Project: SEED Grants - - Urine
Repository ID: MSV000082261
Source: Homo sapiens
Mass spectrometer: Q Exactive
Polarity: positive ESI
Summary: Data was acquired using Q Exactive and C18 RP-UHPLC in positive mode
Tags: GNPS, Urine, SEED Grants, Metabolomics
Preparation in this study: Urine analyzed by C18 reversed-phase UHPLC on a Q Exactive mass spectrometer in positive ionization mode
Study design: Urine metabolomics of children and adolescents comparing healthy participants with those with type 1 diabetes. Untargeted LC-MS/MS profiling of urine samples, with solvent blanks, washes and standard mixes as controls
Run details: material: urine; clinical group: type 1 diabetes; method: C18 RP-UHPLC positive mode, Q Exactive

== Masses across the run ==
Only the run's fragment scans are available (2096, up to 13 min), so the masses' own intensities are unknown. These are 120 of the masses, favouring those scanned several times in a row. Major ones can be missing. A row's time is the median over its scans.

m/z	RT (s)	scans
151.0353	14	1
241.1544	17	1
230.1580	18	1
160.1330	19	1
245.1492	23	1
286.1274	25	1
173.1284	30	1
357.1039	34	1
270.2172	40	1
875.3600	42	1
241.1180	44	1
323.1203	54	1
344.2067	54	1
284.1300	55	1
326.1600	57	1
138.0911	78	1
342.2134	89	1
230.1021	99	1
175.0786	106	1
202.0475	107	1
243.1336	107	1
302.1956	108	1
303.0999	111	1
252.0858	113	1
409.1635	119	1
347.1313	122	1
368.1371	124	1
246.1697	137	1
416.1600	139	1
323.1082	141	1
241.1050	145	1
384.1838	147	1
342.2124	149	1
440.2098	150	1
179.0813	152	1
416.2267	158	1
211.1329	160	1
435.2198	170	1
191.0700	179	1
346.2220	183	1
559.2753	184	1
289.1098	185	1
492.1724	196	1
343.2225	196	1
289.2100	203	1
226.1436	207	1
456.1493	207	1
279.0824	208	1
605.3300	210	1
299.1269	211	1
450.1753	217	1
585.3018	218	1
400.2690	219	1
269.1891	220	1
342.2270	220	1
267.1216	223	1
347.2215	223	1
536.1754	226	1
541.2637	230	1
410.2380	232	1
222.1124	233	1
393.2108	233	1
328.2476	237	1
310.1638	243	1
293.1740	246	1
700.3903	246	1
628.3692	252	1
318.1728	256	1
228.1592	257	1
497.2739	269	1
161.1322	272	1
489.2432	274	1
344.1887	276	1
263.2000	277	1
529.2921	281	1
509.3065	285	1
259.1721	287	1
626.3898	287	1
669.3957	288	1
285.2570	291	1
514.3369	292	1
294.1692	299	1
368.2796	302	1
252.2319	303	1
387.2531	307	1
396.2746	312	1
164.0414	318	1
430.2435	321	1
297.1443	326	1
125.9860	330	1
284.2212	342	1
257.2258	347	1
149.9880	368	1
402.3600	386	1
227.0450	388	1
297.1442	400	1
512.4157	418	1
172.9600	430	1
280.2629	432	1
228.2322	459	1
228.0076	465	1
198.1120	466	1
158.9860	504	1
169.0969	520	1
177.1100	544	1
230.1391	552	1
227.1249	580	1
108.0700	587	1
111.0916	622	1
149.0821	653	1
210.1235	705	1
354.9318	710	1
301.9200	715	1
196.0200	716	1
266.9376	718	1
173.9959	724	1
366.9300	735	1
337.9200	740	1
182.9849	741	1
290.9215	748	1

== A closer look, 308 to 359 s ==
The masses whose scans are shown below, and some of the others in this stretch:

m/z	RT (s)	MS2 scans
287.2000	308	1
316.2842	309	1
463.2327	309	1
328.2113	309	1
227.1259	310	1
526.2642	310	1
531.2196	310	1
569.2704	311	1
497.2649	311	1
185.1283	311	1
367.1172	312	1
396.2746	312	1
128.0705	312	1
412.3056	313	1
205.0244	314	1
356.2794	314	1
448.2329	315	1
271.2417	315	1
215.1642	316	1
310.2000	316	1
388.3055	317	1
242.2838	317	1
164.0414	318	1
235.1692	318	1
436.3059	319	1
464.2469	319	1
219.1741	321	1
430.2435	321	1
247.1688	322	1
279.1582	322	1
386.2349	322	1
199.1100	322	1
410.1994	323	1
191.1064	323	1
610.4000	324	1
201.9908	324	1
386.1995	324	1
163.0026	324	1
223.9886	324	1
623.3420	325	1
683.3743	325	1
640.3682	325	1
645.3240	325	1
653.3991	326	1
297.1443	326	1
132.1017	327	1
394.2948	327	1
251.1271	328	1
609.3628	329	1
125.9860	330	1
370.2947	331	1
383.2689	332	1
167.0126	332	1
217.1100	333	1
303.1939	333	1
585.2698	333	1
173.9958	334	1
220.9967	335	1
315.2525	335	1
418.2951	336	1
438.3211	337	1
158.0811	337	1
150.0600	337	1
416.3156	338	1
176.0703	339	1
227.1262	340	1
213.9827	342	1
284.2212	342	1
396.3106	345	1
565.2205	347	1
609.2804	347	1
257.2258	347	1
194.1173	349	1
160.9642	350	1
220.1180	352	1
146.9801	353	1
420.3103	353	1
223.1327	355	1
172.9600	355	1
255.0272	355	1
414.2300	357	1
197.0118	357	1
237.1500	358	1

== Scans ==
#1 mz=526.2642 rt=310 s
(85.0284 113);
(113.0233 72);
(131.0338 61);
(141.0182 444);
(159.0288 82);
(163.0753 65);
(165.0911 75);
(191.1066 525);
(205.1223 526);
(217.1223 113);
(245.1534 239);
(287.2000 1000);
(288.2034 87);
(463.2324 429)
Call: Ion C26H40NO10+, likely [M+NH4]+ of C26H36O10; structure open. (p = 0.88). Likely class: Prenol lipids.
Fragment ions: 85.0284 C4H5O2+ | 113.0233 C5H5O3+ | 131.0338 C5H7O4+ | 141.0182 C6H5O4+ | 159.0288 C6H7O5+ | 163.0753 C10H11O2+ | 165.0911 C10H13O2+ | 191.1066 C12H15O2+ | 205.1223 C13H17O2+ | 217.1223 C14H17O2+ | 245.1534 C16H21O2+ | 287.2000 C19H27O2+ | 463.2324 C25H35O8+

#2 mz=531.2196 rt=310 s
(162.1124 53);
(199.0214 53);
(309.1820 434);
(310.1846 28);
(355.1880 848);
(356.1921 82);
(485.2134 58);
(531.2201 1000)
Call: Comes out with scan 1, and together they fit one molecule, C26H36O10, as [M+NH4]+ there and [M+Na]+ here. So this ion is probably C26H36NaO10+.
Fragment ions: 199.0214 C6H8NaO6+ | 309.1820 C19H26NaO2+ | 355.1880 C20H28NaO4+ | 485.2134 C25H34NaO8+ | 531.2201 precursor

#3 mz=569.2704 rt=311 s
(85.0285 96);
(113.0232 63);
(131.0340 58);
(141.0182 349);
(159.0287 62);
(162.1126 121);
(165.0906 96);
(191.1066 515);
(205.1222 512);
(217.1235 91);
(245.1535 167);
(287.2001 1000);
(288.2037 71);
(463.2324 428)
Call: Tentative formulas, best first: C27H41N2O11+, score 0.75. If C27H41N2O11+: assigned product ions: 463.2324 C25H35O8+, 287.2001 C19H27O2+, 245.1535 C16H21O2+, 205.1222 C13H17O2+, 191.1066 C12H15O2+, 165.0906 C10H13O2+, 162.1126 C7H16NO3+, 159.0287 C6H7O5+, 141.0182 C6H5O4+, 131.0340 C5H7O4+, 113.0232 C5H5O3+, 85.0285 C4H5O2+.

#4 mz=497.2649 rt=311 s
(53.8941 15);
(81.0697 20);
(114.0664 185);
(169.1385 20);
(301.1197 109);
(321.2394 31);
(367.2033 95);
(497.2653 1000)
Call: Ion C23H42N2NaO6S+, likely [M+Na]+ of C23H42N2O6S; structure open. This ion alone may not settle the call. (p = 0.79).
Fragment ions: 81.0697 C6H9+ | 301.1197 C11H22N2NaO4S+ | 497.2653 precursor

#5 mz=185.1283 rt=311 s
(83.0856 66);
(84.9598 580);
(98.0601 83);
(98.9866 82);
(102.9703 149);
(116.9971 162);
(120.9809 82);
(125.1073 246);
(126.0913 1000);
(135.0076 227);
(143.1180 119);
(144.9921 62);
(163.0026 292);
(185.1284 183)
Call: Ion C9H17N2O2+, likely [M+H]+ of C9H16N2O2; structure open.

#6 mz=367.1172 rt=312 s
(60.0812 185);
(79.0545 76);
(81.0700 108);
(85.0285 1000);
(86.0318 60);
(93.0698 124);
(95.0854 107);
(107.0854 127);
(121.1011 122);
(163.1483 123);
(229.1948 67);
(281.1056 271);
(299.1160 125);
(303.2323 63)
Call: Tentative formulas, best first: C13H23N2O8S+, score 0.29. Small ions: 163.1483 C12H19+, 121.1011 C9H13+, 107.0854 C8H11+, 95.0854 C7H11+, 93.0698 C7H9+, 85.0285 C4H5O2+, 81.0700 C6H9+, 79.0545 C6H7+, 60.0812 C3H10N+.

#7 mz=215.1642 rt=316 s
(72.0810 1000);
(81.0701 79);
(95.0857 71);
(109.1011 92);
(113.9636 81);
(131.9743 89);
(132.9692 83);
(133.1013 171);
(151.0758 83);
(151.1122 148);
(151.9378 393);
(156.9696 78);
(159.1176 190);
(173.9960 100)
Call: Ion formula probably C12H23O3+. This spectrum alone may not be enough to confirm it. Some main peaks are unassigned, so the spectrum may be mixed.

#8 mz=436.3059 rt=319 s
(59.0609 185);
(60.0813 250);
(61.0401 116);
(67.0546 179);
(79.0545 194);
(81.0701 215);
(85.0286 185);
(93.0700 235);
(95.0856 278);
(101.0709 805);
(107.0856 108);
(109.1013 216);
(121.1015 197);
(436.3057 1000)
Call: Small ions: 121.1015 C9H13+, 109.1013 C8H13+, 107.0856 C8H11+, 101.0709 C4H9N2O+, 95.0856 C7H11+, 93.0700 C7H9+, 85.0286 C4H5O2+, 81.0701 C6H9+, 79.0545 C6H7+, 67.0546 C5H7+, 60.0813 C3H10N+, 59.0609 C2H7N2+.

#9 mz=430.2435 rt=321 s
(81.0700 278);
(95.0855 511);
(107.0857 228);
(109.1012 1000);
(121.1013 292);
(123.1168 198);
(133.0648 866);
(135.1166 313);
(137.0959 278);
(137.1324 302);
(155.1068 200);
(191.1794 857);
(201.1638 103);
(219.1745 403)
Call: Ion C21H36NO8+, likely [M+NH4]+ of C21H32O8; structure open. (p = 0.88).
Fragment ions: 81.0700 C6H9+ | 95.0855 C7H11+ | 107.0857 C8H11+ | 109.1012 C8H13+ | 121.1013 C9H13+ | 123.1168 C9H15+ | 133.0648 C9H9O+ | 135.1166 C10H15+ | 137.0959 C9H13O+ | 137.1324 C10H17+ | 155.1068 C9H15O2+ | 191.1794 C14H23+ | 201.1638 C15H21+ | 219.1745 C15H23O+
Possible structures for C21H32O8 [M+NH4]+ (probability): CC(C)=CCCC(C)=CCCC(C)=CC(=O)OC1OC(C(=O)O)C(O)C(O)C1O (in silico) (16%) | something else (84%)

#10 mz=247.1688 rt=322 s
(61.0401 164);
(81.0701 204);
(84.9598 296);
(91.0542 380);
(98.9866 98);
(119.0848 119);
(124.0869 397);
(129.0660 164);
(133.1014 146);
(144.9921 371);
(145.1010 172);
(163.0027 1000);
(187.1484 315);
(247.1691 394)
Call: Composition C16H23O2+; not identified further. This scan alone may not settle the call.

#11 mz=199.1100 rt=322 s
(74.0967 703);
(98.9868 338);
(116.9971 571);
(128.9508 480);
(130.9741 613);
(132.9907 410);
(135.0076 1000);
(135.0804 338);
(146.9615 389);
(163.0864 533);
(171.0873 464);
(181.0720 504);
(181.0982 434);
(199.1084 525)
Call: Small ions: 135.0804 C9H11O+, 74.0967 C4H12N+.

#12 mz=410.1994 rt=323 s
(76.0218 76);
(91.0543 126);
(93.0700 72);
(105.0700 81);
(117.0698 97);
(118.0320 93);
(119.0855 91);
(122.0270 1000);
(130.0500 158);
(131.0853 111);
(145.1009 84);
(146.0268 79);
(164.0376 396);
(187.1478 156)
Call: Ion C21H32NO5S+, likely [M+H]+ of C21H31NO5S; structure open. (p = 0.78).
Fragment ions: 76.0218 C2H6NS+ | 91.0543 C7H7+ | 93.0700 C7H9+ | 105.0700 C8H9+ | 117.0698 C9H9+ | 118.0320 C4H8NOS+ | 119.0855 C9H11+ | 122.0270 C3H8NO2S+ | 130.0500 C5H8NO3+ | 131.0853 C10H11+ | 145.1009 C11H13+ | 146.0268 C5H8NO2S+ | 164.0376 C5H10NO3S+ | 187.1478 C14H19+
Possible structures for C21H31NO5S [M+H]+ (probability): CCCCCC=CC=CC=CC=CC(CC(=O)O)SCC(NC(C)=O)C(=O)O (in silico) (20%) | something else (80%)

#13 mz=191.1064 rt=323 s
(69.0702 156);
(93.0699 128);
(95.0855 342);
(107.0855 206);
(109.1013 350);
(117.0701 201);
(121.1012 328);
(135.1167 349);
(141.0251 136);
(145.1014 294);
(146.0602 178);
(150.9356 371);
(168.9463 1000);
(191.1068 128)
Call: Composition C12H15O2+; not identified further. (p = 0.91).
Fragment ions: 69.0702 C5H9+ | 93.0699 C7H9+ | 95.0855 C7H11+ | 107.0855 C8H11+ | 109.1013 C8H13+ | 117.0701 C9H9+ | 121.1012 C9H13+ | 135.1167 C10H15+ | 145.1014 C11H13+ | 191.1068 precursor

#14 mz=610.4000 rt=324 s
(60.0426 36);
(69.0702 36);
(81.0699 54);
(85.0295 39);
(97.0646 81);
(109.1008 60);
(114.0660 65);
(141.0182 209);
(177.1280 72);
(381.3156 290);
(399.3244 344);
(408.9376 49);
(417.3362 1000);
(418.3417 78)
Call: Small ions: 114.0660 C4H8N3O+, 109.1008 C8H13+, 97.0646 C6H9O+, 81.0699 C6H9+.

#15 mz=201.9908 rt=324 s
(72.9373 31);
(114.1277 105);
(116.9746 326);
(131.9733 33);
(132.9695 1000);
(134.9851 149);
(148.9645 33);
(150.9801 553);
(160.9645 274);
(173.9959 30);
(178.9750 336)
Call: Reads as inorganic or metal-containing ion. (p = 0.80)

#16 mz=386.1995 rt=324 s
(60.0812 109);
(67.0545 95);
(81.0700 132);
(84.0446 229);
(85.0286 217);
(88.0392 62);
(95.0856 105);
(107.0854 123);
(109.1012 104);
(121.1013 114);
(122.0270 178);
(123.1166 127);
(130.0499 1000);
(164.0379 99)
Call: Ion C19H32NO5S+, likely [M+H]+ of C19H31NO5S; structure open. (p = 0.79). Likely class: Carboxylic acids and derivatives.
Fragment ions: 60.0812 C3H10N+ | 67.0545 C5H7+ | 81.0700 C6H9+ | 84.0446 C4H6NO+ | 85.0286 C4H5O2+ | 88.0392 C3H6NO2+ | 95.0856 C7H11+ | 107.0854 C8H11+ | 109.1012 C8H13+ | 121.1013 C9H13+ | 122.0270 C3H8NO2S+ | 123.1166 C9H15+ | 130.0499 C5H8NO3+ | 164.0379 C5H10NO3S+

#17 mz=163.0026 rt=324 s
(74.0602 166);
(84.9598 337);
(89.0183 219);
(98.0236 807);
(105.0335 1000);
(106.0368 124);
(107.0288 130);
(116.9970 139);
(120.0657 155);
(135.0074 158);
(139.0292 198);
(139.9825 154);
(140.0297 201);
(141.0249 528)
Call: Losses from the precursor: CO to 135.0074, CH2O2 to 116.9970. Small ions: 98.0236 C4H4NO2+.

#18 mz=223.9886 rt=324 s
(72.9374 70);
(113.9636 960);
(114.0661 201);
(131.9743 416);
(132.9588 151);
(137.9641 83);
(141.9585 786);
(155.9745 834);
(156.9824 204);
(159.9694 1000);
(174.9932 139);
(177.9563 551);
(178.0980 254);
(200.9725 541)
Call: Reads as inorganic or metal-containing ion. (p = 0.80)

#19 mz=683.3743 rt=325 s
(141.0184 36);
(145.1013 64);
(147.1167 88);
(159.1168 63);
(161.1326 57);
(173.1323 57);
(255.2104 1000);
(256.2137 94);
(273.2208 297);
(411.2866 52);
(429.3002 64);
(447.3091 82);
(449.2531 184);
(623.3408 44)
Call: Tentative formulas, best first: C34H55N2O12+, score 0.15. Small ions: 173.1323 C13H17+, 161.1326 C12H17+, 159.1168 C12H15+, 147.1167 C11H15+, 145.1013 C11H13+.

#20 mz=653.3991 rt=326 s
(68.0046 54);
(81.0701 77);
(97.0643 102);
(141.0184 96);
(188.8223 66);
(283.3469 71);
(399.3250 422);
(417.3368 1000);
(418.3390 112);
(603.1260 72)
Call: Tentative formulas, best first: C34H57N2O10+, score 0.16. Small ions: 141.0184 C6H5O4+, 81.0701 C6H9+.

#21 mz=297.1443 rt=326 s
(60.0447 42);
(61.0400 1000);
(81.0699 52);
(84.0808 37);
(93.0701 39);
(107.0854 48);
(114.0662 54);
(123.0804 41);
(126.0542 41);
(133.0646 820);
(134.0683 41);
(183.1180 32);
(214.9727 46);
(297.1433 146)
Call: Ion formula probably C14H21N2O5+. This spectrum alone may not be enough to confirm it. (p = 0.52).
Fragment ions: 60.0447 C2H6NO+ | 81.0699 C6H9+ | 107.0854 C8H11+ | 123.0804 C8H11O+ | 126.0542 C6H8NO2+ | 133.0646 C9H9O+ | 297.1433 precursor

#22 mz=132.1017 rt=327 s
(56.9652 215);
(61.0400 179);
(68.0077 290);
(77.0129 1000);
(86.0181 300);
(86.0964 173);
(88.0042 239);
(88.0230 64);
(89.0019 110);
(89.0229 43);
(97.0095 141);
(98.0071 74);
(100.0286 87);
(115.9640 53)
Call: Ion C6H14NO2+, likely [M+H]+ of C6H13NO2; structure open. Some main peaks are unassigned, so the spectrum may be mixed.

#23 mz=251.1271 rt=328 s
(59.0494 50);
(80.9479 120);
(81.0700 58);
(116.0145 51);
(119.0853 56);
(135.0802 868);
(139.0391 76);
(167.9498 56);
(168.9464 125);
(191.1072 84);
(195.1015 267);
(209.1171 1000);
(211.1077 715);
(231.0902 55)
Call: Ion C14H19O4+, likely [M+H]+ of C14H18O4; structure open. (p = 0.81).
Fragment ions: 59.0494 C3H7O+ | 81.0700 C6H9+ | 119.0853 C9H11+ | 135.0802 C9H11O+ | 139.0391 C7H7O3+ | 191.1072 C12H15O2+ | 195.1015 C11H15O3+ | 209.1171 C12H17O3+

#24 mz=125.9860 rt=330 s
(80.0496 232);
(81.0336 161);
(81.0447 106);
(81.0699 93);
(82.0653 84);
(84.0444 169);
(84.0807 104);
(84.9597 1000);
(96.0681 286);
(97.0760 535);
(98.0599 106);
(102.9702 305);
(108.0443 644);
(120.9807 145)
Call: Unknown.

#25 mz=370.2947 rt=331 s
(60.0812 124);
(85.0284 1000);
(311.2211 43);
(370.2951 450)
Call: Ion C21H40NO4+, likely [M]+ of C21H40NO4; structure open. (p = 0.89). Likely class: Fatty Acyls.
Fragment ions: 60.0812 C3H10N+ | 85.0284 C4H5O2+ | 311.2211 C18H31O4+ | 370.2951 precursor

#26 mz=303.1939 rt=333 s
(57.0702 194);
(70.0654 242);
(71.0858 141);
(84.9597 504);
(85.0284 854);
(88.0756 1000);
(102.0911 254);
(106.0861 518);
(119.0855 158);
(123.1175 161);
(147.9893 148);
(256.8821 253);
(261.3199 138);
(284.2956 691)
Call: Small ions: 123.1175 C9H15+, 119.0855 C9H11+, 102.0911 C5H12NO+, 88.0756 C4H10NO+, 85.0284 C4H5O2+, 71.0858 C5H11+, 70.0654 C4H8N+, 57.0702 C4H9+.

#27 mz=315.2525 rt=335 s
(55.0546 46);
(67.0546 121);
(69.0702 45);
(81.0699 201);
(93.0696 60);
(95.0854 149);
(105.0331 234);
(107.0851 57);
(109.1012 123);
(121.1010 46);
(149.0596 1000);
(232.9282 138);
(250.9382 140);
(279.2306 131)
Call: Ion formula probably C18H35O4+.

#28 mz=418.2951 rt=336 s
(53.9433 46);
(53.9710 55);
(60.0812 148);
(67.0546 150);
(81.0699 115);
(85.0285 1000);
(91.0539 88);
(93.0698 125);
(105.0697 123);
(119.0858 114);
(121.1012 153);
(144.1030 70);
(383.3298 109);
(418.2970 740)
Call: A weak lead: CAR 18:5, C25H39NO4, [M+H]+. (p = 0.65).
Fragment ions: 60.0812 C3H10N+ | 67.0546 C5H7+ | 81.0699 C6H9+ | 85.0285 C4H5O2+ | 91.0539 C7H7+ | 93.0698 C7H9+ | 105.0697 C8H9+ | 119.0858 C9H11+ | 121.1012 C9H13+ | 418.2970 precursor

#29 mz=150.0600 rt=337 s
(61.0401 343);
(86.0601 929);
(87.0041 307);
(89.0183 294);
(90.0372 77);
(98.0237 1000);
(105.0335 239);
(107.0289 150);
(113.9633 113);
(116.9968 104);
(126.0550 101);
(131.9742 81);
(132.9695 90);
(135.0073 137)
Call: Small ions: 86.0601 C4H8NO+.

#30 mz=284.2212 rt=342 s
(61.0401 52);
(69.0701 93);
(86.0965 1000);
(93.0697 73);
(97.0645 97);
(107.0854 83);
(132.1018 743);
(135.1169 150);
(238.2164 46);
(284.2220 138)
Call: Ion C16H30NO3+, likely [M+H]+ of C16H29NO3; structure open. (p = 0.73).
Fragment ions: 69.0701 C5H9+ | 86.0965 C5H12N+ | 93.0697 C7H9+ | 97.0645 C6H9O+ | 107.0854 C8H11+ | 132.1018 C6H14NO2+ | 135.1169 C10H15+ | 238.2164 C15H28NO+ | 284.2220 precursor

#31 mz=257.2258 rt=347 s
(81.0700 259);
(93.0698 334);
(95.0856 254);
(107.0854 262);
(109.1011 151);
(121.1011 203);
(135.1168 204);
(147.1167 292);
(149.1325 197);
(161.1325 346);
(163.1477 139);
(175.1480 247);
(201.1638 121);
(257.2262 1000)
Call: Composition C19H29+; not identified further. (p = 1.00). Likely class: Steroids and steroid derivatives.
Fragment ions: 81.0700 C6H9+ | 93.0698 C7H9+ | 95.0856 C7H11+ | 107.0854 C8H11+ | 109.1011 C8H13+ | 121.1011 C9H13+ | 135.1168 C10H15+ | 147.1167 C11H15+ | 149.1325 C11H17+ | 161.1325 C12H17+ | 163.1477 C12H19+ | 175.1480 C13H19+ | 201.1638 C15H21+ | 257.2262 precursor
Possible structures (probability): Androstane-3,17-diol, CC12CCC3C(CCC4CC(O)CCC43C)C1CCC2O as [M+H-2H2O]+ (8%) | CC12CCCC1C1CC=C3CC(O)CCC3(C)C1CC2 as [M+H-H2O]+ (8%) | CC12CCCC=C1CCC1C2CCC2(C)C(O)CCC12 as [M+H-H2O]+ (8%) | something else (76%)

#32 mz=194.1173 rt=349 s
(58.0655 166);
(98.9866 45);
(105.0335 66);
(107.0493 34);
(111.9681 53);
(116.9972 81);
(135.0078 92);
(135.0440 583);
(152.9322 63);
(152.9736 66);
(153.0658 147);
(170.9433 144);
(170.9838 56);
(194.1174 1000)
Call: Composition C11H16NO2+; not identified further. (p = 0.96).
Fragment ions: 58.0655 C3H8N+ | 105.0335 C7H5O+ | 107.0493 C7H7O+ | 135.0440 C8H7O2+ | 194.1174 precursor

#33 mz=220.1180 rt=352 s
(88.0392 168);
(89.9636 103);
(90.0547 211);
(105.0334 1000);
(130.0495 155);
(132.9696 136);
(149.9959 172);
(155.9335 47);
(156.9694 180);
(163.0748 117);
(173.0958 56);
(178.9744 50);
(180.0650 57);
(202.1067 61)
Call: Ion C9H18NO5+, likely [M+H]+ of C9H17NO5; structure open. (p = 0.91).
Fragment ions: 88.0392 C3H6NO2+ | 90.0547 C3H8NO2+ | 105.0334 C7H5O+ | 130.0495 C5H8NO3+ | 202.1067 C9H16NO4+
Possible structures for C9H17NO5 [M+H]+ (probability): pantothenic acid, CC(C)(CO)C(O)C(=O)NCCC(=O)O (8%) | 2-[(2,4-dihydroxy-3,3-dimethylbutanoyl)amino]propanoic acid, CC(NC(=O)C(O)C(C)(C)CO)C(=O)O (5%) | something else (87%)

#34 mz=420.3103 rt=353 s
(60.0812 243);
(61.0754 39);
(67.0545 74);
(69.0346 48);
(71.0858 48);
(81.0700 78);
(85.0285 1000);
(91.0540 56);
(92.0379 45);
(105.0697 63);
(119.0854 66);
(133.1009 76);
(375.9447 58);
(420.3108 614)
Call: Ion C25H42NO4+, likely [M+H]+ of C25H41NO4; structure open. (p = 0.74).
Fragment ions: 60.0812 C3H10N+ | 67.0545 C5H7+ | 71.0858 C5H11+ | 81.0700 C6H9+ | 85.0285 C4H5O2+ | 91.0540 C7H7+ | 105.0697 C8H9+ | 119.0854 C9H11+ | 133.1009 C10H13+ | 420.3108 precursor

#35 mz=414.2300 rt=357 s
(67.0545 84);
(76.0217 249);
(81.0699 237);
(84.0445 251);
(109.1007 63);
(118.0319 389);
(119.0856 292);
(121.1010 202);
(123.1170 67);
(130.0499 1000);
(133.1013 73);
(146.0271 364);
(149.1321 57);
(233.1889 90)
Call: Ion formula probably C21H36NO5S+. (p = 0.60).
Fragment ions: 67.0545 C5H7+ | 76.0217 C2H6NS+ | 81.0699 C6H9+ | 84.0445 C4H6NO+ | 109.1007 C8H13+ | 118.0319 C4H8NOS+ | 119.0856 C9H11+ | 121.1010 C9H13+ | 123.1170 C9H15+ | 130.0499 C5H8NO3+ | 133.1013 C10H13+ | 146.0271 C5H8NO2S+ | 149.1321 C11H17+ | 233.1889 C16H25O+

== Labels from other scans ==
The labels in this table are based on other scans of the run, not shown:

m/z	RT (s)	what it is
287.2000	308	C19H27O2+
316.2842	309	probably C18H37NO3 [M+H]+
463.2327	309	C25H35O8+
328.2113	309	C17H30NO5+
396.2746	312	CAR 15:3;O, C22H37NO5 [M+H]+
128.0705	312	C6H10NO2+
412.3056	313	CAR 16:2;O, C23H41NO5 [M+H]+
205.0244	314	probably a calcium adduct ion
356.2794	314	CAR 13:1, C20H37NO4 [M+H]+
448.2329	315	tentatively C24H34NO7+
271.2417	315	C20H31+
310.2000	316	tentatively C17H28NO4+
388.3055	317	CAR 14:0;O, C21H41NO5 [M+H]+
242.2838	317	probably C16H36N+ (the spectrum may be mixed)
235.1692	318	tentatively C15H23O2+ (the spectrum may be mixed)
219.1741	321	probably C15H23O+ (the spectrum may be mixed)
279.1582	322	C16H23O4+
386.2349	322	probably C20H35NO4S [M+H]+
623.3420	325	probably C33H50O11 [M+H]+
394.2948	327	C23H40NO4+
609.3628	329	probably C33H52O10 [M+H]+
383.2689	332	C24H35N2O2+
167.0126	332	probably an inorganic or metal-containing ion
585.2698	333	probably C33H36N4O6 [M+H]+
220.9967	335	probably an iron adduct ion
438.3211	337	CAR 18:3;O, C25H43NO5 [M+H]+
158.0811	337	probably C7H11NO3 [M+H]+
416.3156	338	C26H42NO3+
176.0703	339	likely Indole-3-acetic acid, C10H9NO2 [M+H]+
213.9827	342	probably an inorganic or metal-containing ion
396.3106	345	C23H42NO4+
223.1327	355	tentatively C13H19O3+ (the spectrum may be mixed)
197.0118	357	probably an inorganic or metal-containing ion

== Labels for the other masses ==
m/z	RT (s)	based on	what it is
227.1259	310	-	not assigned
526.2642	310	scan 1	probably C26H36O10 [M+NH4]+
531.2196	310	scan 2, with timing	probably [M+Na]+ of the molecule that gives 526.2642 (C26H36O10)
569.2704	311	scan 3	not assigned
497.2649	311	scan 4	probably C23H42N2O6S [M+Na]+
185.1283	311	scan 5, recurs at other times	probably C9H16N2O2 [M+H]+ (perhaps background, or a peak's tail)
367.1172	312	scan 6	not assigned
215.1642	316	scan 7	tentatively C12H23O3+ (the spectrum may be mixed)
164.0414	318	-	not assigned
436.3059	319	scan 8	not assigned
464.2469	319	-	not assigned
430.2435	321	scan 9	probably C21H32O8 [M+NH4]+
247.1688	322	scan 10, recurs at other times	probably C16H23O2+ (perhaps background, or a peak's tail)
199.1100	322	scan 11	not assigned
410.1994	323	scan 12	probably C21H31NO5S [M+H]+
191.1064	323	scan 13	C12H15O2+
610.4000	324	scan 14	not assigned
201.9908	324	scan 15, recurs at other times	probably an inorganic or metal-containing ion (perhaps background, or a peak's tail)
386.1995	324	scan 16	probably C19H31NO5S [M+H]+
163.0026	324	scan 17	not assigned
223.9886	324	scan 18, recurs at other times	probably an inorganic or metal-containing ion (perhaps background, or a peak's tail)
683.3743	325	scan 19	not assigned
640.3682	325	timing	probably [M+NH4]+ of the molecule that gives 623.3420 (C33H50O11)
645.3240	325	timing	probably [M+Na]+ of the molecule that gives 623.3420 (C33H50O11)
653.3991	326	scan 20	not assigned
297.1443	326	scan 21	tentatively C14H21N2O5+
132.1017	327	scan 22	probably C6H13NO2 [M+H]+ (the spectrum may be mixed)
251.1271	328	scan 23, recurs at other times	probably C14H18O4 [M+H]+ (perhaps background, or a peak's tail)
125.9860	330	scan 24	not assigned
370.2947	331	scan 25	probably C21H40NO4 [M]+
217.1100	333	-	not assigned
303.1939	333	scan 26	not assigned
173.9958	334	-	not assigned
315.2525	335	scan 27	tentatively C18H35O4+
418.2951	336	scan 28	tentatively CAR 18:5, C25H39NO4 [M+H]+
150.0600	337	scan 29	not assigned
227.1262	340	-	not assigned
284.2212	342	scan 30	probably C16H29NO3 [M+H]+
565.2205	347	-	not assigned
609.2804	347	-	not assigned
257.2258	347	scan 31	C19H29+
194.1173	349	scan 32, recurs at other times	C11H16NO2+ (perhaps background, or a peak's tail)
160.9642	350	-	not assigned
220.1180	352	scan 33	probably C9H17NO5 [M+H]+
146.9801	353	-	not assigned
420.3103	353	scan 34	probably C25H41NO4 [M+H]+
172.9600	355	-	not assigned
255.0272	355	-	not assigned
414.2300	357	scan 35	tentatively C21H36NO5S+
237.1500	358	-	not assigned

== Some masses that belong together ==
- At 310 s, 2 masses probably come from one molecule, C26H36O10: 526.2642 [M+NH4]+ and 531.2196 [M+Na]+.
- At 325 s, 3 masses probably come from one molecule, C33H50O11: 623.3420 [M+H]+, 645.3240 [M+Na]+ and 640.3682 [M+NH4]+.